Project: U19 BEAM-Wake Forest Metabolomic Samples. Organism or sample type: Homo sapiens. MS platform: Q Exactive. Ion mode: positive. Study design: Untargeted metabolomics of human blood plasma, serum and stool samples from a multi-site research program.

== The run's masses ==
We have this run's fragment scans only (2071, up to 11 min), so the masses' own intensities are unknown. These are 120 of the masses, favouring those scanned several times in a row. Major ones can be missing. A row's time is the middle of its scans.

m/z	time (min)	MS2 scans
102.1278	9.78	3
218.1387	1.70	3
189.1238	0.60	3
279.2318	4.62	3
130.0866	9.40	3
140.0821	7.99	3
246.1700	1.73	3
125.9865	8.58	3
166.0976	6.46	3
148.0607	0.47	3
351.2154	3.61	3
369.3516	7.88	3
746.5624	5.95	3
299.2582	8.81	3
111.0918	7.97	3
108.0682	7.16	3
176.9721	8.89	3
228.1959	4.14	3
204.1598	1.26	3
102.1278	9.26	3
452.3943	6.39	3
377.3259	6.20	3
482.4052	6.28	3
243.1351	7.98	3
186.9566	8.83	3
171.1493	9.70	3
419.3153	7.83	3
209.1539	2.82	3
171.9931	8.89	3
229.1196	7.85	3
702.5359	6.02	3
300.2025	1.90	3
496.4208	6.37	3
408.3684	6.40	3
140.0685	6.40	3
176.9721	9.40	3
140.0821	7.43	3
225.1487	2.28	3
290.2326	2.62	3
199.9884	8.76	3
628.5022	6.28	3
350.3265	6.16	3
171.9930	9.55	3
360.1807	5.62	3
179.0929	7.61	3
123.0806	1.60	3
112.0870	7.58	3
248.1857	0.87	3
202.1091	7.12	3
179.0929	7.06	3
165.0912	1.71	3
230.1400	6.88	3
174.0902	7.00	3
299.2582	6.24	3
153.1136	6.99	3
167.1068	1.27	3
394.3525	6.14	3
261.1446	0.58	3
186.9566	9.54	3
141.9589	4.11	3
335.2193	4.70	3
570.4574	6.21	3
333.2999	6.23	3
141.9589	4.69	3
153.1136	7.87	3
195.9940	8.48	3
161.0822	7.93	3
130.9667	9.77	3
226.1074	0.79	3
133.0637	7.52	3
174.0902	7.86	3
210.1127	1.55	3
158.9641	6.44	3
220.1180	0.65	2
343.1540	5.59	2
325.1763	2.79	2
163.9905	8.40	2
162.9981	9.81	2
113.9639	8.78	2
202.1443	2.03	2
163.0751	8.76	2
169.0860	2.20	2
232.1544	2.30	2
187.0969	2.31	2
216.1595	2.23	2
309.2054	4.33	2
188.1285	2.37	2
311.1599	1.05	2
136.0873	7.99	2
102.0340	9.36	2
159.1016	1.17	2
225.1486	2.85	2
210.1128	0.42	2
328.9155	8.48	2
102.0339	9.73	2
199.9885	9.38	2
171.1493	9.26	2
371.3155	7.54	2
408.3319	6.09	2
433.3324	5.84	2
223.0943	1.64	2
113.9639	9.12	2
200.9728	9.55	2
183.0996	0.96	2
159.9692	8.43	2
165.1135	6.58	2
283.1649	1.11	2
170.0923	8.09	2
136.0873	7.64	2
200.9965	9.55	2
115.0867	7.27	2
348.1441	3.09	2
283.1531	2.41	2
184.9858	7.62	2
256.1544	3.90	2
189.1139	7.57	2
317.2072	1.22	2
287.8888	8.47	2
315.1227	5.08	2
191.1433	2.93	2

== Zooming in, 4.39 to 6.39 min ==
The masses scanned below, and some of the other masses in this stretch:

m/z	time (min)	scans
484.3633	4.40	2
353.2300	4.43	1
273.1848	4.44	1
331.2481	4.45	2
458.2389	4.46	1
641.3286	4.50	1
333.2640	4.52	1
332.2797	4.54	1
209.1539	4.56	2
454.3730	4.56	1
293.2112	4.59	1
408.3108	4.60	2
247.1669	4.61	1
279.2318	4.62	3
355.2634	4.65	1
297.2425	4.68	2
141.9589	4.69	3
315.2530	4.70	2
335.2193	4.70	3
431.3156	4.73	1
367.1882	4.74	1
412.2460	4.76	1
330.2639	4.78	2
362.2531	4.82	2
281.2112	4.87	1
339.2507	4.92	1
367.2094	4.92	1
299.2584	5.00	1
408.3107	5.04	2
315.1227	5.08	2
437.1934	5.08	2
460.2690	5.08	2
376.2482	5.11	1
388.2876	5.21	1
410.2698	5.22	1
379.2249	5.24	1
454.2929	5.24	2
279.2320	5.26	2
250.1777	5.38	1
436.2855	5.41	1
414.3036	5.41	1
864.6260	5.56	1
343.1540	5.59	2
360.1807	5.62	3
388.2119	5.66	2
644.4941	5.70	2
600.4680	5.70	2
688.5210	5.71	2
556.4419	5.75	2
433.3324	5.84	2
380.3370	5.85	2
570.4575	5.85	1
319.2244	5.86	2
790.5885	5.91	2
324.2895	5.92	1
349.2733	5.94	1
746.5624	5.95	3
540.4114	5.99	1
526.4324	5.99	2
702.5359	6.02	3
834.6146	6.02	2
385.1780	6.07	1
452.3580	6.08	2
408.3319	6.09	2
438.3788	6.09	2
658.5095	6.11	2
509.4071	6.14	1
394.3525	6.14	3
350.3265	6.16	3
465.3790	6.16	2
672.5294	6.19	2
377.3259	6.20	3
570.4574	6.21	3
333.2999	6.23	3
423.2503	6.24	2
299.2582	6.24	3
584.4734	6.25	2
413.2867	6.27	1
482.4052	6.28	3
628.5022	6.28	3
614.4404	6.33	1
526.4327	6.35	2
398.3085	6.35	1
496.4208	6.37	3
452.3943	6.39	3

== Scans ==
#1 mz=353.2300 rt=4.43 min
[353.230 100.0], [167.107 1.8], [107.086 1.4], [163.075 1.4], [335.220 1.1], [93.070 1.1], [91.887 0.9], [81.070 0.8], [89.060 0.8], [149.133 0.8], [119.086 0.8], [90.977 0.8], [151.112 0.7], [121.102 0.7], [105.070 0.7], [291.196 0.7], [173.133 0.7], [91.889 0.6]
A weak lead: FA 18:1;O3, C18H34O5, [M+Na]+. A better scan would help confirm this.
Fragment ions: 81.070 C6H9+; 93.070 C7H9+; 105.070 C8H9+; 107.086 C8H11+; 119.086 C9H11+; 121.102 C9H13+; 149.133 C11H17+; 151.112 C10H15O+; 163.075 C10H11O2+; 167.107 C10H15O2+; 173.133 C13H17+; 335.220 C18H32NaO4+ (loss of H2O); 353.230 C18H34NaO5+ (precursor)

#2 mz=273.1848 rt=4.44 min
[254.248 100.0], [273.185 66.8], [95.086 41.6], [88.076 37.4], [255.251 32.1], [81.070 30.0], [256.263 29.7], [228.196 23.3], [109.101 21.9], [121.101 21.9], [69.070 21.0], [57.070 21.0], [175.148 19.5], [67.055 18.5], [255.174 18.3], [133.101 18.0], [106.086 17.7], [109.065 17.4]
Precursor loses H2O to 255.174. By mass alone: 133.101 C10H13+, 121.101 C9H13+, 109.101 C8H13+, 109.065 C7H9O+, 95.086 C7H11+, 81.070 C6H9+, 69.070 C5H9+, 67.055 C5H7+, 57.070 C4H9+.

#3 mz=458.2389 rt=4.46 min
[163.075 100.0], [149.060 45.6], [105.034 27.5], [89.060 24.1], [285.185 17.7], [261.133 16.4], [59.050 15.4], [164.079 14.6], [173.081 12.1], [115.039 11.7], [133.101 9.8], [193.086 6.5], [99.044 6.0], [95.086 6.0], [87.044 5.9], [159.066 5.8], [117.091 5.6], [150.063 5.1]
Likely formula C22H32O9 ([M+NH4]+, ion C22H36NO9+).
Fragment ions: 59.050 C3H7O+; 87.044 C4H7O2+; 89.060 C4H9O2+; 95.086 C7H11+; 99.044 C5H7O2+; 105.034 C7H5O+; 115.039 C5H7O3+; 117.091 C6H13O2+; 133.101 C10H13+; 149.060 C9H9O2+; 159.066 C7H11O4+; 163.075 C10H11O2+; 173.081 C8H13O4+; 193.086 C11H13O3+; 261.133 C12H21O6+ (loss of C10H15NO3); 285.185 C19H25O2+

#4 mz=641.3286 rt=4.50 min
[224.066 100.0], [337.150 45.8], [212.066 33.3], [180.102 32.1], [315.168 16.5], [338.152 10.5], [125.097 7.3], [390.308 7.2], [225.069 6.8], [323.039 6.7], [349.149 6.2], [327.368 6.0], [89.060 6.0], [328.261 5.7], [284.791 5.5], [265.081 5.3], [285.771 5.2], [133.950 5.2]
By mass alone: 125.097 C8H13O+, 89.060 C4H9O2+.

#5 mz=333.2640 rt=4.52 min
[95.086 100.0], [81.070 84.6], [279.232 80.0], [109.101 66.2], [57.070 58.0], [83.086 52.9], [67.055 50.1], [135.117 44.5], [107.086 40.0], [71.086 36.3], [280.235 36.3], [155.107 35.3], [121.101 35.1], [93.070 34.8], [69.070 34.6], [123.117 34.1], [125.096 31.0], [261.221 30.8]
[M+H]+ of C18H36O5; a weak lead is 9,10,11-trihydroxyoctadecanoic acid, CCCCCCCC(O)C(O)C(O)CCCCCCCC(=O)O or something close to it.
Fragment ions: 57.070 C4H9+; 67.055 C5H7+; 69.070 C5H9+; 71.086 C5H11+; 81.070 C6H9+; 83.086 C6H11+; 93.070 C7H9+; 95.086 C7H11+; 107.086 C8H11+; 109.101 C8H13+; 121.101 C9H13+; 123.117 C9H15+; 125.096 C8H13O+; 135.117 C10H15+; 155.107 C9H15O2+; 261.221 C18H29O+; 279.232 C18H31O2+ (loss of 3 H2O)
Ranked candidates for C18H36O5 [M+H]+: 9,10,11-trihydroxyoctadecanoic acid, CCCCCCCC(O)C(O)C(O)CCCCCCCC(=O)O 12%; Isophloionolic acid, O=C(O)CCCCCCCC(O)C(O)CCCCCCCCO 5%; 9,10,12-trihydroxyoctadecanoic acid, CCCCCCC(O)CC(O)C(O)CCCCCCCC(=O)O 3%; none of these 80%

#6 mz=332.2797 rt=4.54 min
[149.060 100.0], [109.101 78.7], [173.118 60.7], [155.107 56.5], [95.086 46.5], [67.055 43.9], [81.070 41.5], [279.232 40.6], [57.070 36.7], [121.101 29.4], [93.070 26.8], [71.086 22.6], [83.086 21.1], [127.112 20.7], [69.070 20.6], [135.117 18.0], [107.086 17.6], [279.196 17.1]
Ion formula C18H38NO4+; adduct and structure open.
Fragment ions: 57.070 C4H9+; 67.055 C5H7+; 69.070 C5H9+; 71.086 C5H11+; 81.070 C6H9+; 83.086 C6H11+; 93.070 C7H9+; 95.086 C7H11+; 107.086 C8H11+; 109.101 C8H13+; 121.101 C9H13+; 127.112 C8H15O+; 135.117 C10H15+; 155.107 C9H15O2+; 173.118 C9H17O3+ (loss of C9H21NO); 279.232 C18H31O2+ (loss of 2 H2O + NH3)

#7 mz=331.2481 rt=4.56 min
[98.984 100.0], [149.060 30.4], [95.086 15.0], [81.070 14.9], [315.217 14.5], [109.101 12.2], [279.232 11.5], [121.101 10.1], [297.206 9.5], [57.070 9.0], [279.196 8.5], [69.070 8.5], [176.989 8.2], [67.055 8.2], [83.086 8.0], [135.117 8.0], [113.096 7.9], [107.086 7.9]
Comes out with scan 1, and the two masses fit one molecule, C18H34O5, as [M+Na]+ there and [M+H]+ here. That would make the ion C18H35O5+.

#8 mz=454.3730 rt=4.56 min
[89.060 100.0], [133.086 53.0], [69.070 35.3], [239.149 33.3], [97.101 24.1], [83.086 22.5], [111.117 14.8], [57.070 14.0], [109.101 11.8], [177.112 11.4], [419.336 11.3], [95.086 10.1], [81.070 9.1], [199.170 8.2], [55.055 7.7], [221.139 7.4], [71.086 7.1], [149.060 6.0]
Likely formula C23H48O7 ([M+NH4]+, ion C23H52NO7+).
Fragment ions: 55.055 C4H7+; 57.070 C4H9+; 69.070 C5H9+; 71.086 C5H11+; 81.070 C6H9+; 83.086 C6H11+; 89.060 C4H9O2+; 95.086 C7H11+; 97.101 C7H13+; 109.101 C8H13+; 111.117 C8H15+; 133.086 C6H13O3+; 149.060 C9H9O2+; 177.112 C8H17O4+; 199.170 C12H23O2+; 221.139 C10H21O5+; 239.149 C10H23O6+; 419.336 C23H47O6+ (loss of H2O + NH3)

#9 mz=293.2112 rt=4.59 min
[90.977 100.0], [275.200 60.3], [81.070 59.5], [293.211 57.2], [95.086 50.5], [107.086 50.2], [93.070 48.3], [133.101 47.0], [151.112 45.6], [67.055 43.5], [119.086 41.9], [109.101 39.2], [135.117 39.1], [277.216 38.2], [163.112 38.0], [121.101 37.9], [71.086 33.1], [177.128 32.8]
Ion formula C18H29O3+; adduct and structure open.
Fragment ions: 67.055 C5H7+; 71.086 C5H11+; 81.070 C6H9+; 93.070 C7H9+; 95.086 C7H11+ (loss of C11H18O3); 107.086 C8H11+ (loss of C10H18O3); 109.101 C8H13+ (loss of C10H16O3); 119.086 C9H11+ (loss of C9H18O3); 121.101 C9H13+ (loss of C9H16O3); 133.101 C10H13+ (loss of C8H16O3); 135.117 C10H15+ (loss of C8H14O3); 151.112 C10H15O+ (loss of C8H14O2); 163.112 C11H15O+ (loss of C7H14O2); 177.128 C12H17O+ (loss of C6H12O2); 275.200 C18H27O2+ (loss of H2O); 293.211 C18H29O3+ (precursor)

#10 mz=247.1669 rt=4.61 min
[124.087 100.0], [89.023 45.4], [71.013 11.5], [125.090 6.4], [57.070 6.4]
Best ion formula, uncertain: C12H19N6+. The call may need more than this one scan.
Fragment ions: 57.070 C4H9+ (loss of C8H10N6); 124.087 C6H10N3+ (loss of C6H9N3)

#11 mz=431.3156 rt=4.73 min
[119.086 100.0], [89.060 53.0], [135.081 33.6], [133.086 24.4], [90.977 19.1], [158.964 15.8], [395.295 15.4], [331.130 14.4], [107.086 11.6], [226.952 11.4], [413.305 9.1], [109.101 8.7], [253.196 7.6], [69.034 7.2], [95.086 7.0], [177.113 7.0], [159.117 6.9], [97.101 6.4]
Likely formula C27H42O4 ([M+H]+, ion C27H43O4+).
Fragment ions: 69.034 C4H5O+; 95.086 C7H11+; 97.101 C7H13+; 107.086 C8H11+; 109.101 C8H13+; 119.086 C9H11+; 135.081 C9H11O+; 159.117 C12H15+; 253.196 C19H25+ (loss of C8H18O4); 395.295 C27H39O2+ (loss of 2 H2O); 413.305 C27H41O3+ (loss of H2O)

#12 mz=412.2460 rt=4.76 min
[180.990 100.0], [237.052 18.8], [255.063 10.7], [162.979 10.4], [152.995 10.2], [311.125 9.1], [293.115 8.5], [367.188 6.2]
Likely formula C18H35O7P ([M+NH4]+, ion C18H39NO7P+).
Fragment ions: 152.995 C3H6O5P+; 162.979 C4H4O5P+; 180.990 C4H6O6P+; 255.063 C8H16O7P+ (loss of C10H23N); 311.125 C12H24O7P+ (loss of C6H15N); 367.188 C16H32O7P+ (loss of C2H7N)

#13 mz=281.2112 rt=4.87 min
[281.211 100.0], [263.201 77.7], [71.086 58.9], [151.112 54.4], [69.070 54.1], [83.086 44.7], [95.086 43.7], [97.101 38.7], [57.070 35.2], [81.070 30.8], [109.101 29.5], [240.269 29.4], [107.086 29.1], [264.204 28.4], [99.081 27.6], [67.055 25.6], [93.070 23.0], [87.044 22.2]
Likely formula C17H28O3 ([M+H]+, ion C17H29O3+).
Fragment ions: 57.070 C4H9+; 67.055 C5H7+; 69.070 C5H9+; 71.086 C5H11+; 81.070 C6H9+; 83.086 C6H11+ (loss of C11H18O3); 87.044 C4H7O2+ (loss of C13H22O); 93.070 C7H9+ (loss of C10H20O3); 95.086 C7H11+ (loss of C10H18O3); 97.101 C7H13+ (loss of C10H16O3); 99.081 C6H11O+ (loss of C11H18O2); 107.086 C8H11+ (loss of C9H18O3); 109.101 C8H13+ (loss of C9H16O3); 151.112 C10H15O+ (loss of C7H14O2); 263.201 C17H27O2+ (loss of H2O); 281.211 C17H29O3+ (precursor)
Ranked candidates for C17H28O3 [M+H]+: 5-Pentyl-2-furanoctanoic acid, CCCCCc1ccc(CCCCCCCC(=O)O)o1 34%; none of these 66%

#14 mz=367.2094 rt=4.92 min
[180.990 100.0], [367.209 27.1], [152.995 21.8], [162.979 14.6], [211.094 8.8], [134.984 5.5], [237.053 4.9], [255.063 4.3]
Best ion formula, uncertain: C18H32NaO6+.

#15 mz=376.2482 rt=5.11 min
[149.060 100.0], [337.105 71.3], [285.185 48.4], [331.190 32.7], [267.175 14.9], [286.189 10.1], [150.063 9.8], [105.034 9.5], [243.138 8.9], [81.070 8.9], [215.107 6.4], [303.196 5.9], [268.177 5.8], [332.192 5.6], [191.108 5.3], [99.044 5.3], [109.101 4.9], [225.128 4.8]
Best ion formula, uncertain: C22H34NO4+. A better scan would help confirm this.
Fragment ions: 81.070 C6H9+; 99.044 C5H7O2+; 105.034 C7H5O+; 109.101 C8H13+; 149.060 C9H9O2+; 191.108 C12H15O2+ (loss of C10H19NO2); 215.107 C14H15O2+ (loss of C8H19NO2); 243.138 C16H19O2+ (loss of C6H15NO2); 267.175 C19H23O+; 285.185 C19H25O2+ (loss of C3H9NO2); 303.196 C19H27O3+ (loss of C3H7NO); 331.190 C20H27O4+ (loss of C2H7N)

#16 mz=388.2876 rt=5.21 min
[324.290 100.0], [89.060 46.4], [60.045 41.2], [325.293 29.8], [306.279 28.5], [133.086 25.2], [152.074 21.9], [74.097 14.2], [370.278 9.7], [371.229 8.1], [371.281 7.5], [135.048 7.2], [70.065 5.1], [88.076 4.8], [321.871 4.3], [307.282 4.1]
By mass alone: 133.086 C6H13O3+, 89.060 C4H9O2+, 74.097 C4H12N+, 70.065 C4H8N+, 60.045 C2H6NO+.

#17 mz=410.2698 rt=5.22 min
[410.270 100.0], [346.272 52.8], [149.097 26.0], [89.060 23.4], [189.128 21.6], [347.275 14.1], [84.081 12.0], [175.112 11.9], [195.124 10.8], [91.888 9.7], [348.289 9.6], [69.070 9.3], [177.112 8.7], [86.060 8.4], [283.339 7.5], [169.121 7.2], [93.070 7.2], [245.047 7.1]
By mass alone: 149.097 C10H13O+, 93.070 C7H9+, 89.060 C4H9O2+, 86.060 C4H8NO+, 84.081 C5H10N+, 69.070 C5H9+.

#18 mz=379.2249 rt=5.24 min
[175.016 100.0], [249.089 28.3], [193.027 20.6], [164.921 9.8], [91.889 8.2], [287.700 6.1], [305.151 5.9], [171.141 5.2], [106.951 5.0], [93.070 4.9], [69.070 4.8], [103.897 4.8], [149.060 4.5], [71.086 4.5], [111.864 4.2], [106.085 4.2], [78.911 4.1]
Best ion formula, uncertain: C23H32NaO3+. Another ion of the same compound would help confirm this.
Fragment ions: 69.070 C5H9+; 71.086 C5H11+; 93.070 C7H9+; 149.060 C9H9O2+; 193.027 C11H6NaO2+ (loss of C12H26O); 249.089 C15H14NaO2+ (loss of C8H18O); 305.151 C19H22NaO2+ (loss of C4H10O)

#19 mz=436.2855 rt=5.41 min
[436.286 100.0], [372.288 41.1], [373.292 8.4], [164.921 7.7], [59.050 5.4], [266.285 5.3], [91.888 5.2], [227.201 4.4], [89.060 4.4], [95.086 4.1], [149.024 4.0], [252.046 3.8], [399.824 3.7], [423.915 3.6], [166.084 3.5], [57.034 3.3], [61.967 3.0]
Likely formula C23H43NO3S ([M+Na]+, ion C23H43NNaO3S+). Another ion of the same compound would help confirm this.
Fragment ions: 57.034 C3H5O+; 59.050 C3H7O+; 95.086 C7H11+; 166.084 C7H13NNaO2+; 227.201 C14H27O2+; 266.285 C18H36N+ (loss of C5H7NaO3S); 372.288 C22H39NNaO2+ (loss of CH4OS); 436.286 C23H43NNaO3S+ (precursor)

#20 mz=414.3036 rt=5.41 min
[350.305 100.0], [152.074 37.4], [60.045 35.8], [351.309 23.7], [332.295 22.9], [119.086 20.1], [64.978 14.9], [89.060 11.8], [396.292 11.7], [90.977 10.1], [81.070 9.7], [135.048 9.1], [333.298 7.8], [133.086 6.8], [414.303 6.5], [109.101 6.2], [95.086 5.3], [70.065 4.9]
Appears at about the same time as scan 19, and together they fit one molecule, C23H43NO3S, as [M+Na]+ there and [M+H]+ here. So this ion is probably C23H44NO3S+.
Fragment ions: 60.045 C2H6NO+; 70.065 C4H8N+; 81.070 C6H9+; 95.086 C7H11+; 109.101 C8H13+; 119.086 C9H11+; 135.048 C5H11O2S+; 152.074 C5H14NO2S+; 332.295 C22H38NO+; 350.305 C22H40NO2+ (loss of CH4OS); 414.303 C23H44NO3S+ (precursor)
Ranked candidates for C23H43NO3S [M+H]+: CCCCCC=CCC=CCCCCCCCC(=O)NC(CO)CCS(C)=O (in silico) 9%; none of these 91%

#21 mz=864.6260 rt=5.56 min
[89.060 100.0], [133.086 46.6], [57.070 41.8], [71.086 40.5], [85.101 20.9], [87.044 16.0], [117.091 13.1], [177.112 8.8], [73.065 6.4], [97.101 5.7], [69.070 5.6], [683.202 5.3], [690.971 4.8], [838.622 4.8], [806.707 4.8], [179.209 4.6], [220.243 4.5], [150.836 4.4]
Likely formula C42H86O16 ([M+NH4]+, ion C42H90NO16+).
Fragment ions: 57.070 C4H9+; 69.070 C5H9+; 71.086 C5H11+; 73.065 C4H9O+; 85.101 C6H13+; 87.044 C4H7O2+; 89.060 C4H9O2+; 97.101 C7H13+; 117.091 C6H13O2+; 133.086 C6H13O3+; 177.112 C8H17O4+

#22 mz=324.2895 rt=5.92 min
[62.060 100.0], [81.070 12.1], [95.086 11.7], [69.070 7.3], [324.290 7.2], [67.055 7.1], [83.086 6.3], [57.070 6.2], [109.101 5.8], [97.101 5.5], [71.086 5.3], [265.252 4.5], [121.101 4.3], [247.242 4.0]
A weak lead: NAE 18:2, C20H37NO2, [M+H]+.
Fragment ions: 57.070 C4H9+; 62.060 C2H8NO+; 67.055 C5H7+; 69.070 C5H9+; 71.086 C5H11+; 81.070 C6H9+; 83.086 C6H11+; 95.086 C7H11+; 97.101 C7H13+; 109.101 C8H13+; 121.101 C9H13+; 247.242 C18H31+ (loss of C2H7NO2); 265.252 C18H33O+ (loss of C2H5NO); 324.290 C20H38NO2+ (precursor)

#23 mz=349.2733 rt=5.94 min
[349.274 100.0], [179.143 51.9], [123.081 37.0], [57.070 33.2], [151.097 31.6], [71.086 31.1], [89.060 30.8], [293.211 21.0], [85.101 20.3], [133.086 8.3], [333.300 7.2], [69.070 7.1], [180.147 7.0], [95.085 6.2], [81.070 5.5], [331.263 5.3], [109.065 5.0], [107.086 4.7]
Likely formula C22H36O3 ([M+H]+, ion C22H37O3+).
Fragment ions: 57.070 C4H9+; 69.070 C5H9+; 71.086 C5H11+; 81.070 C6H9+; 85.101 C6H13+; 95.085 C7H11+; 107.086 C8H11+; 109.065 C7H9O+; 123.081 C8H11O+; 179.143 C12H19O+ (loss of C10H18O2); 293.211 C18H29O3+ (loss of C4H8); 331.263 C22H35O2+ (loss of H2O); 349.274 C22H37O3+ (precursor)
Ranked candidates for C22H36O3 [M+H]+: 12,15-Epoxy-13,14-dimethyleicosa-10,12,14-trienoic acid, CCCCCc1oc(C=CCCCCCCCCC(=O)O)c(C)c1C 15%; none of these 85%

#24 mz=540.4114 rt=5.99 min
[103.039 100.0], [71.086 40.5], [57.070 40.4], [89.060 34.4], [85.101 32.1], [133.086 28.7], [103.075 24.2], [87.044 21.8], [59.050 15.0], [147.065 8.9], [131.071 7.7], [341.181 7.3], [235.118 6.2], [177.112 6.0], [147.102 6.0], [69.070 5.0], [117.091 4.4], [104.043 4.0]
[M+NH4]+ of C27H54O9; a weak lead is CCCCCCCCCCCCCOCCOCCOCCOCCOCCOCCOCC(=O)O or something close to it.
Fragment ions: 57.070 C4H9+; 59.050 C3H7O+; 69.070 C5H9+; 71.086 C5H11+; 85.101 C6H13+; 87.044 C4H7O2+; 89.060 C4H9O2+; 103.039 C4H7O3+; 103.075 C5H11O2+; 117.091 C6H13O2+; 131.071 C6H11O3+; 133.086 C6H13O3+; 147.065 C6H11O4+; 147.102 C7H15O3+; 177.112 C8H17O4+; 235.118 C10H19O6+; 341.181 C14H29O9+ (loss of C13H29N)

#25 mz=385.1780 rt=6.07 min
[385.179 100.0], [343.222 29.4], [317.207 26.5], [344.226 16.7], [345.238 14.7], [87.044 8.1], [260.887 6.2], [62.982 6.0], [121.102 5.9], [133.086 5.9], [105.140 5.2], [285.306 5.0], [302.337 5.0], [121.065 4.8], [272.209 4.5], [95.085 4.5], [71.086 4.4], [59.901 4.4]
By mass alone: 133.086 C6H13O3+, 121.102 C9H13+, 121.065 C8H9O+, 95.085 C7H11+, 87.044 C4H7O2+, 71.086 C5H11+.

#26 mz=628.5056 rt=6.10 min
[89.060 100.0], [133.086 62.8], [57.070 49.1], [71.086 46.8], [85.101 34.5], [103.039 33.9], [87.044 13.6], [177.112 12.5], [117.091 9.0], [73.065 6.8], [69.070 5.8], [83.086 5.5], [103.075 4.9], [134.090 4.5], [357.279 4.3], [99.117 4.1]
By mass alone: 133.086 C6H13O3+, 117.091 C6H13O2+, 103.039 C4H7O3+, 89.060 C4H9O2+, 87.044 C4H7O2+, 85.101 C6H13+, 83.086 C6H11+, 73.065 C4H9O+, 71.086 C5H11+, 69.070 C5H9+, 57.070 C4H9+.

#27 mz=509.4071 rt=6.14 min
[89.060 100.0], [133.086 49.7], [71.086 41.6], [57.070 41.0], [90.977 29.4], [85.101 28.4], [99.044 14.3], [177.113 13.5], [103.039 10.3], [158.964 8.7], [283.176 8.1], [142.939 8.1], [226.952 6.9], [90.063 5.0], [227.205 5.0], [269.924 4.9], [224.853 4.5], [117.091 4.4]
By mass alone: 133.086 C6H13O3+, 103.039 C4H7O3+, 99.044 C5H7O2+, 89.060 C4H9O2+, 85.101 C6H13+, 71.086 C5H11+, 57.070 C4H9+.

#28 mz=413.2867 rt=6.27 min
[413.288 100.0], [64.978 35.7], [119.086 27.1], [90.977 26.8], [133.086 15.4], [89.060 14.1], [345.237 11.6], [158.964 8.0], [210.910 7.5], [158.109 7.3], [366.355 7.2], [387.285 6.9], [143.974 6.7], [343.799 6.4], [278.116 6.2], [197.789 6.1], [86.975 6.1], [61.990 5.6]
Best ion formula, uncertain: C21H42NaO6+. Another ion of the same compound would help confirm this.

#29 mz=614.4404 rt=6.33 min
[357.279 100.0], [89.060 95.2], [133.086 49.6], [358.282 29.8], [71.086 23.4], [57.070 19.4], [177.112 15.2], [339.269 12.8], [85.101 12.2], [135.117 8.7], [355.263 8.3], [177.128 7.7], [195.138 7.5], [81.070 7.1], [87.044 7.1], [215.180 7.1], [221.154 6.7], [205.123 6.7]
By mass alone: 135.117 C10H15+, 133.086 C6H13O3+, 89.060 C4H9O2+, 87.044 C4H7O2+, 85.101 C6H13+, 81.070 C6H9+, 71.086 C5H11+, 57.070 C4H9+.

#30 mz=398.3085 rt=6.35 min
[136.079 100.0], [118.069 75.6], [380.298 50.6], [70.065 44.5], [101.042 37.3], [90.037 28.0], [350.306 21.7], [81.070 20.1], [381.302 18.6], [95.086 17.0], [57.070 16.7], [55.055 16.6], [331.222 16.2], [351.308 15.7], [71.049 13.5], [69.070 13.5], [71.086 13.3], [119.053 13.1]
Precursor loses H2O to 380.298, CH4S to 350.306. Ranked ion formulas (unconfirmed): C23H44NO2S+, score 0.65. The first would be C23H43NO2S as [M+H]+. If C23H44NO2S+: peaks explained: 380.298 C23H42NOS+, 350.306 C22H40NO2+, 136.079 C5H14NOS+, 119.053 C5H11OS+, 118.069 C5H12NS+, 101.042 C5H9S+, 95.086 C7H11+, 90.037 C3H8NS+, 81.070 C6H9+, 71.086 C5H11+, 71.049 C4H7O+, 70.065 C4H8N+, 69.070 C5H9+, 57.070 C4H9+, 55.055 C4H7+.

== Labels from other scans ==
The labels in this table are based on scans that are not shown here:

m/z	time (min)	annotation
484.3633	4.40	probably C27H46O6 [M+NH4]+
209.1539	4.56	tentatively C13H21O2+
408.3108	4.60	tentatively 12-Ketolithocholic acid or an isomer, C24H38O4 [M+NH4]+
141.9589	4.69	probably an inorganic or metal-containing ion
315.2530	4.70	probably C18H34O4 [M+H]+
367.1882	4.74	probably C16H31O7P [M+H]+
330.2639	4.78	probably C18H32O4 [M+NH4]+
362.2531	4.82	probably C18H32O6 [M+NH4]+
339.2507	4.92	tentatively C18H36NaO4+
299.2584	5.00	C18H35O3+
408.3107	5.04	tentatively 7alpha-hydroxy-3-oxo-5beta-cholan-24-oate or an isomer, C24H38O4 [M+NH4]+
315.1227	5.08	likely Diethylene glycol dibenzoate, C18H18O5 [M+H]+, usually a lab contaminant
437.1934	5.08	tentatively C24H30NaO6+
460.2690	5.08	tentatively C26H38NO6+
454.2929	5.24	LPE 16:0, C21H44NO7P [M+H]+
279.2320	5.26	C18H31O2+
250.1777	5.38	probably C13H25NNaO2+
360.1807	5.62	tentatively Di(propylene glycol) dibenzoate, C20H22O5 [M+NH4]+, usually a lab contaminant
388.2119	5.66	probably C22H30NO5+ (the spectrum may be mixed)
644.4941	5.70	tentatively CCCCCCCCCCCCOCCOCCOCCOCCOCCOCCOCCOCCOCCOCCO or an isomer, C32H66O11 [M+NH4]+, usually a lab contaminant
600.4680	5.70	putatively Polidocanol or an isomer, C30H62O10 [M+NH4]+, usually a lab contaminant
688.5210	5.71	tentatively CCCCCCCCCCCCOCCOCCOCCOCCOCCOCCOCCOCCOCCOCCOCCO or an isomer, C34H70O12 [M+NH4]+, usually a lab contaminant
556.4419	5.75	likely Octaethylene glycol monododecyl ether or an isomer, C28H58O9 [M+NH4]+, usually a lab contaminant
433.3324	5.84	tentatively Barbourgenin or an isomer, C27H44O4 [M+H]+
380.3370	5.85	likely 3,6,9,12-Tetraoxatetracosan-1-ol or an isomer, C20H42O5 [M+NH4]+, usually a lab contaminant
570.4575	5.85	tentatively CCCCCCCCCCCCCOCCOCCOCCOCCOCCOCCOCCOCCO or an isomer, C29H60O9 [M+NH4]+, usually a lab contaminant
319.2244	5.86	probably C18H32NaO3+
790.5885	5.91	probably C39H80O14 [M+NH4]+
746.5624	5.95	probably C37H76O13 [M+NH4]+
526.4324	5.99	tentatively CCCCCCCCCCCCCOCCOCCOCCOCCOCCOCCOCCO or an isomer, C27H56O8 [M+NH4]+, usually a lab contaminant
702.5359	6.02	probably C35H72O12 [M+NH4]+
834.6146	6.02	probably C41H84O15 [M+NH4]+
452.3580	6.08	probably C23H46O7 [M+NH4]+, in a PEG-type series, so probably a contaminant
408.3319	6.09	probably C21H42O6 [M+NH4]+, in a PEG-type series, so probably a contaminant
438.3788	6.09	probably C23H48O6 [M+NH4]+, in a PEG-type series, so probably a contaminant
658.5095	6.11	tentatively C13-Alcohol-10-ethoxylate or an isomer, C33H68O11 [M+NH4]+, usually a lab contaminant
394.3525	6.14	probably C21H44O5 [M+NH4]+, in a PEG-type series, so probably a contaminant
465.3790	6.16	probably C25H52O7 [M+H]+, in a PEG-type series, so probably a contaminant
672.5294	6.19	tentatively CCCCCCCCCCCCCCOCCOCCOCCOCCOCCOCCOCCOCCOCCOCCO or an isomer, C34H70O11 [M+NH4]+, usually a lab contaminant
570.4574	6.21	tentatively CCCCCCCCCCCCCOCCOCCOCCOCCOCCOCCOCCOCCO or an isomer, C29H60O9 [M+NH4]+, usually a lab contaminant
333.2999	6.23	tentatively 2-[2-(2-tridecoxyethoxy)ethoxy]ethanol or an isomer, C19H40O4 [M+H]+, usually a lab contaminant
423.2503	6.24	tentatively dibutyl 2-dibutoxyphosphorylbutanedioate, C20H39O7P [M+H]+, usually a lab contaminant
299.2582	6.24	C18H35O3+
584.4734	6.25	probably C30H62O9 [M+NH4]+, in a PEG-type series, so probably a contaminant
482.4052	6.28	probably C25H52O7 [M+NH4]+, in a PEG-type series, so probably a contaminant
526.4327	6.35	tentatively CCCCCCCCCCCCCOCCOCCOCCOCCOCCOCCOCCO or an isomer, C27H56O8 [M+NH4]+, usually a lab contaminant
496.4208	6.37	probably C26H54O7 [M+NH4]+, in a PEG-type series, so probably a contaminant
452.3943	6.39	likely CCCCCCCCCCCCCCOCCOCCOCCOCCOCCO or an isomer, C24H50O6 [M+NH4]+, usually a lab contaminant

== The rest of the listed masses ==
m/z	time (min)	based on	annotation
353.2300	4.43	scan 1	tentatively FA 18:1;O3, C18H34O5 [M+Na]+
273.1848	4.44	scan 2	unknown
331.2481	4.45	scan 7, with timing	probably [M+H]+ of the molecule that gives 353.2300 (tentatively FA 18:1;O3)
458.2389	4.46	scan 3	probably C22H32O9 [M+NH4]+
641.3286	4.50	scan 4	unknown
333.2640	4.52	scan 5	tentatively 9,10,11-trihydroxyoctadecanoic acid or an isomer, C18H36O5 [M+H]+
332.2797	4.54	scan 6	C18H38NO4+
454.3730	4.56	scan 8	probably C23H48O7 [M+NH4]+
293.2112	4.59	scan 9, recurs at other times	C18H29O3+ (perhaps background, or a peak's tail)
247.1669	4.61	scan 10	tentatively C12H19N6+
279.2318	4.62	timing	probably [M+H-2H2O]+ of the molecule that gives 315.2530 (C18H34O4)
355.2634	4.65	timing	probably [M+H-2H2O]+ of the molecule that gives 408.3108 (tentatively 12-Ketolithocholic acid or an isomer)
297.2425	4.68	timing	probably [M+H-H2O]+ of the molecule that gives 315.2530 (C18H34O4)
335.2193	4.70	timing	probably [M+Na]+ of the molecule that gives 330.2639 (C18H32O4)
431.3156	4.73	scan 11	probably C27H42O4 [M+H]+
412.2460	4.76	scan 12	probably C18H35O7P [M+NH4]+
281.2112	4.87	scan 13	probably C17H28O3 [M+H]+
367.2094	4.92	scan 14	tentatively C18H32NaO6+
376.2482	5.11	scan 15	tentatively C22H34NO4+
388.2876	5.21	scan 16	unknown
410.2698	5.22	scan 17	unknown
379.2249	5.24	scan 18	tentatively C23H32NaO3+
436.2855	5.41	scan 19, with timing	probably [M+Na]+ of the molecule that gives 414.3036 (C23H43NO3S)
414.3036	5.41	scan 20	probably C23H43NO3S [M+H]+
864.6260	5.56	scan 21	probably C42H86O16 [M+NH4]+, in a PEG-type series, so probably a contaminant
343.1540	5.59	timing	probably [M+H]+ of the molecule that gives 360.1807 (tentatively Di(propylene glycol) dibenzoate), usually a lab contaminant
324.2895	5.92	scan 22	tentatively NAE 18:2, C20H37NO2 [M+H]+
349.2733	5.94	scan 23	probably C22H36O3 [M+H]+
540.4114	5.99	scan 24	tentatively CCCCCCCCCCCCCOCCOCCOCCOCCOCCOCCOCC(=O)O or an isomer, C27H54O9 [M+NH4]+, usually a lab contaminant
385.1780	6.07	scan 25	unknown
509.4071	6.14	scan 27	unknown
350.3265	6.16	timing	probably [M+NH4]+ of the molecule that gives 333.2999 (tentatively 2-[2-(2-tridecoxyethoxy)ethoxy]ethanol or an isomer), usually a lab contaminant
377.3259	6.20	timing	probably [M+H]+ of the molecule that gives 394.3525 (C21H44O5), in a PEG-type series, so probably a contaminant
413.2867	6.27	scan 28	tentatively C21H42NaO6+
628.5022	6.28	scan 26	unknown
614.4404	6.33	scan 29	unknown
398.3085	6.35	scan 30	unknown

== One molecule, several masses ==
- At 4.43 min, 2 masses probably come from one molecule, tentatively FA 18:1;O3 (C18H34O5): 353.2300 [M+Na]+ and 331.2481 [M+H]+.
- At 4.60 min, 2 masses probably come from one molecule, tentatively 12-Ketolithocholic acid or an isomer (C24H38O4): 408.3108 [M+NH4]+ and 355.2634 [M+H-2H2O]+.
- At 4.70 min, 3 masses probably come from one molecule, C18H34O4: 315.2530 [M+H]+, 297.2425 [M+H-H2O]+ and 279.2318 [M+H-2H2O]+.
- At 4.78 min, 2 masses probably come from one molecule, C18H32O4: 330.2639 [M+NH4]+ and 335.2193 [M+Na]+.
- At 5.41 min, 2 masses probably come from one molecule, C23H43NO3S: 414.3036 [M+H]+ and 436.2855 [M+Na]+.
- At 5.62 min, 2 masses probably come from one molecule, tentatively Di(propylene glycol) dibenzoate (C20H22O5), usually a lab contaminant: 360.1807 [M+NH4]+ and 343.1540 [M+H]+.
- At 6.14 min, 2 masses probably come from one molecule, C21H44O5, in a PEG-type series, so probably a contaminant: 394.3525 [M+NH4]+ and 377.3259 [M+H]+.
- At 6.23 min, 2 masses probably come from one molecule, tentatively 2-[2-(2-tridecoxyethoxy)ethoxy]ethanol or an isomer (C19H40O4), usually a lab contaminant: 333.2999 [M+H]+ and 350.3265 [M+NH4]+.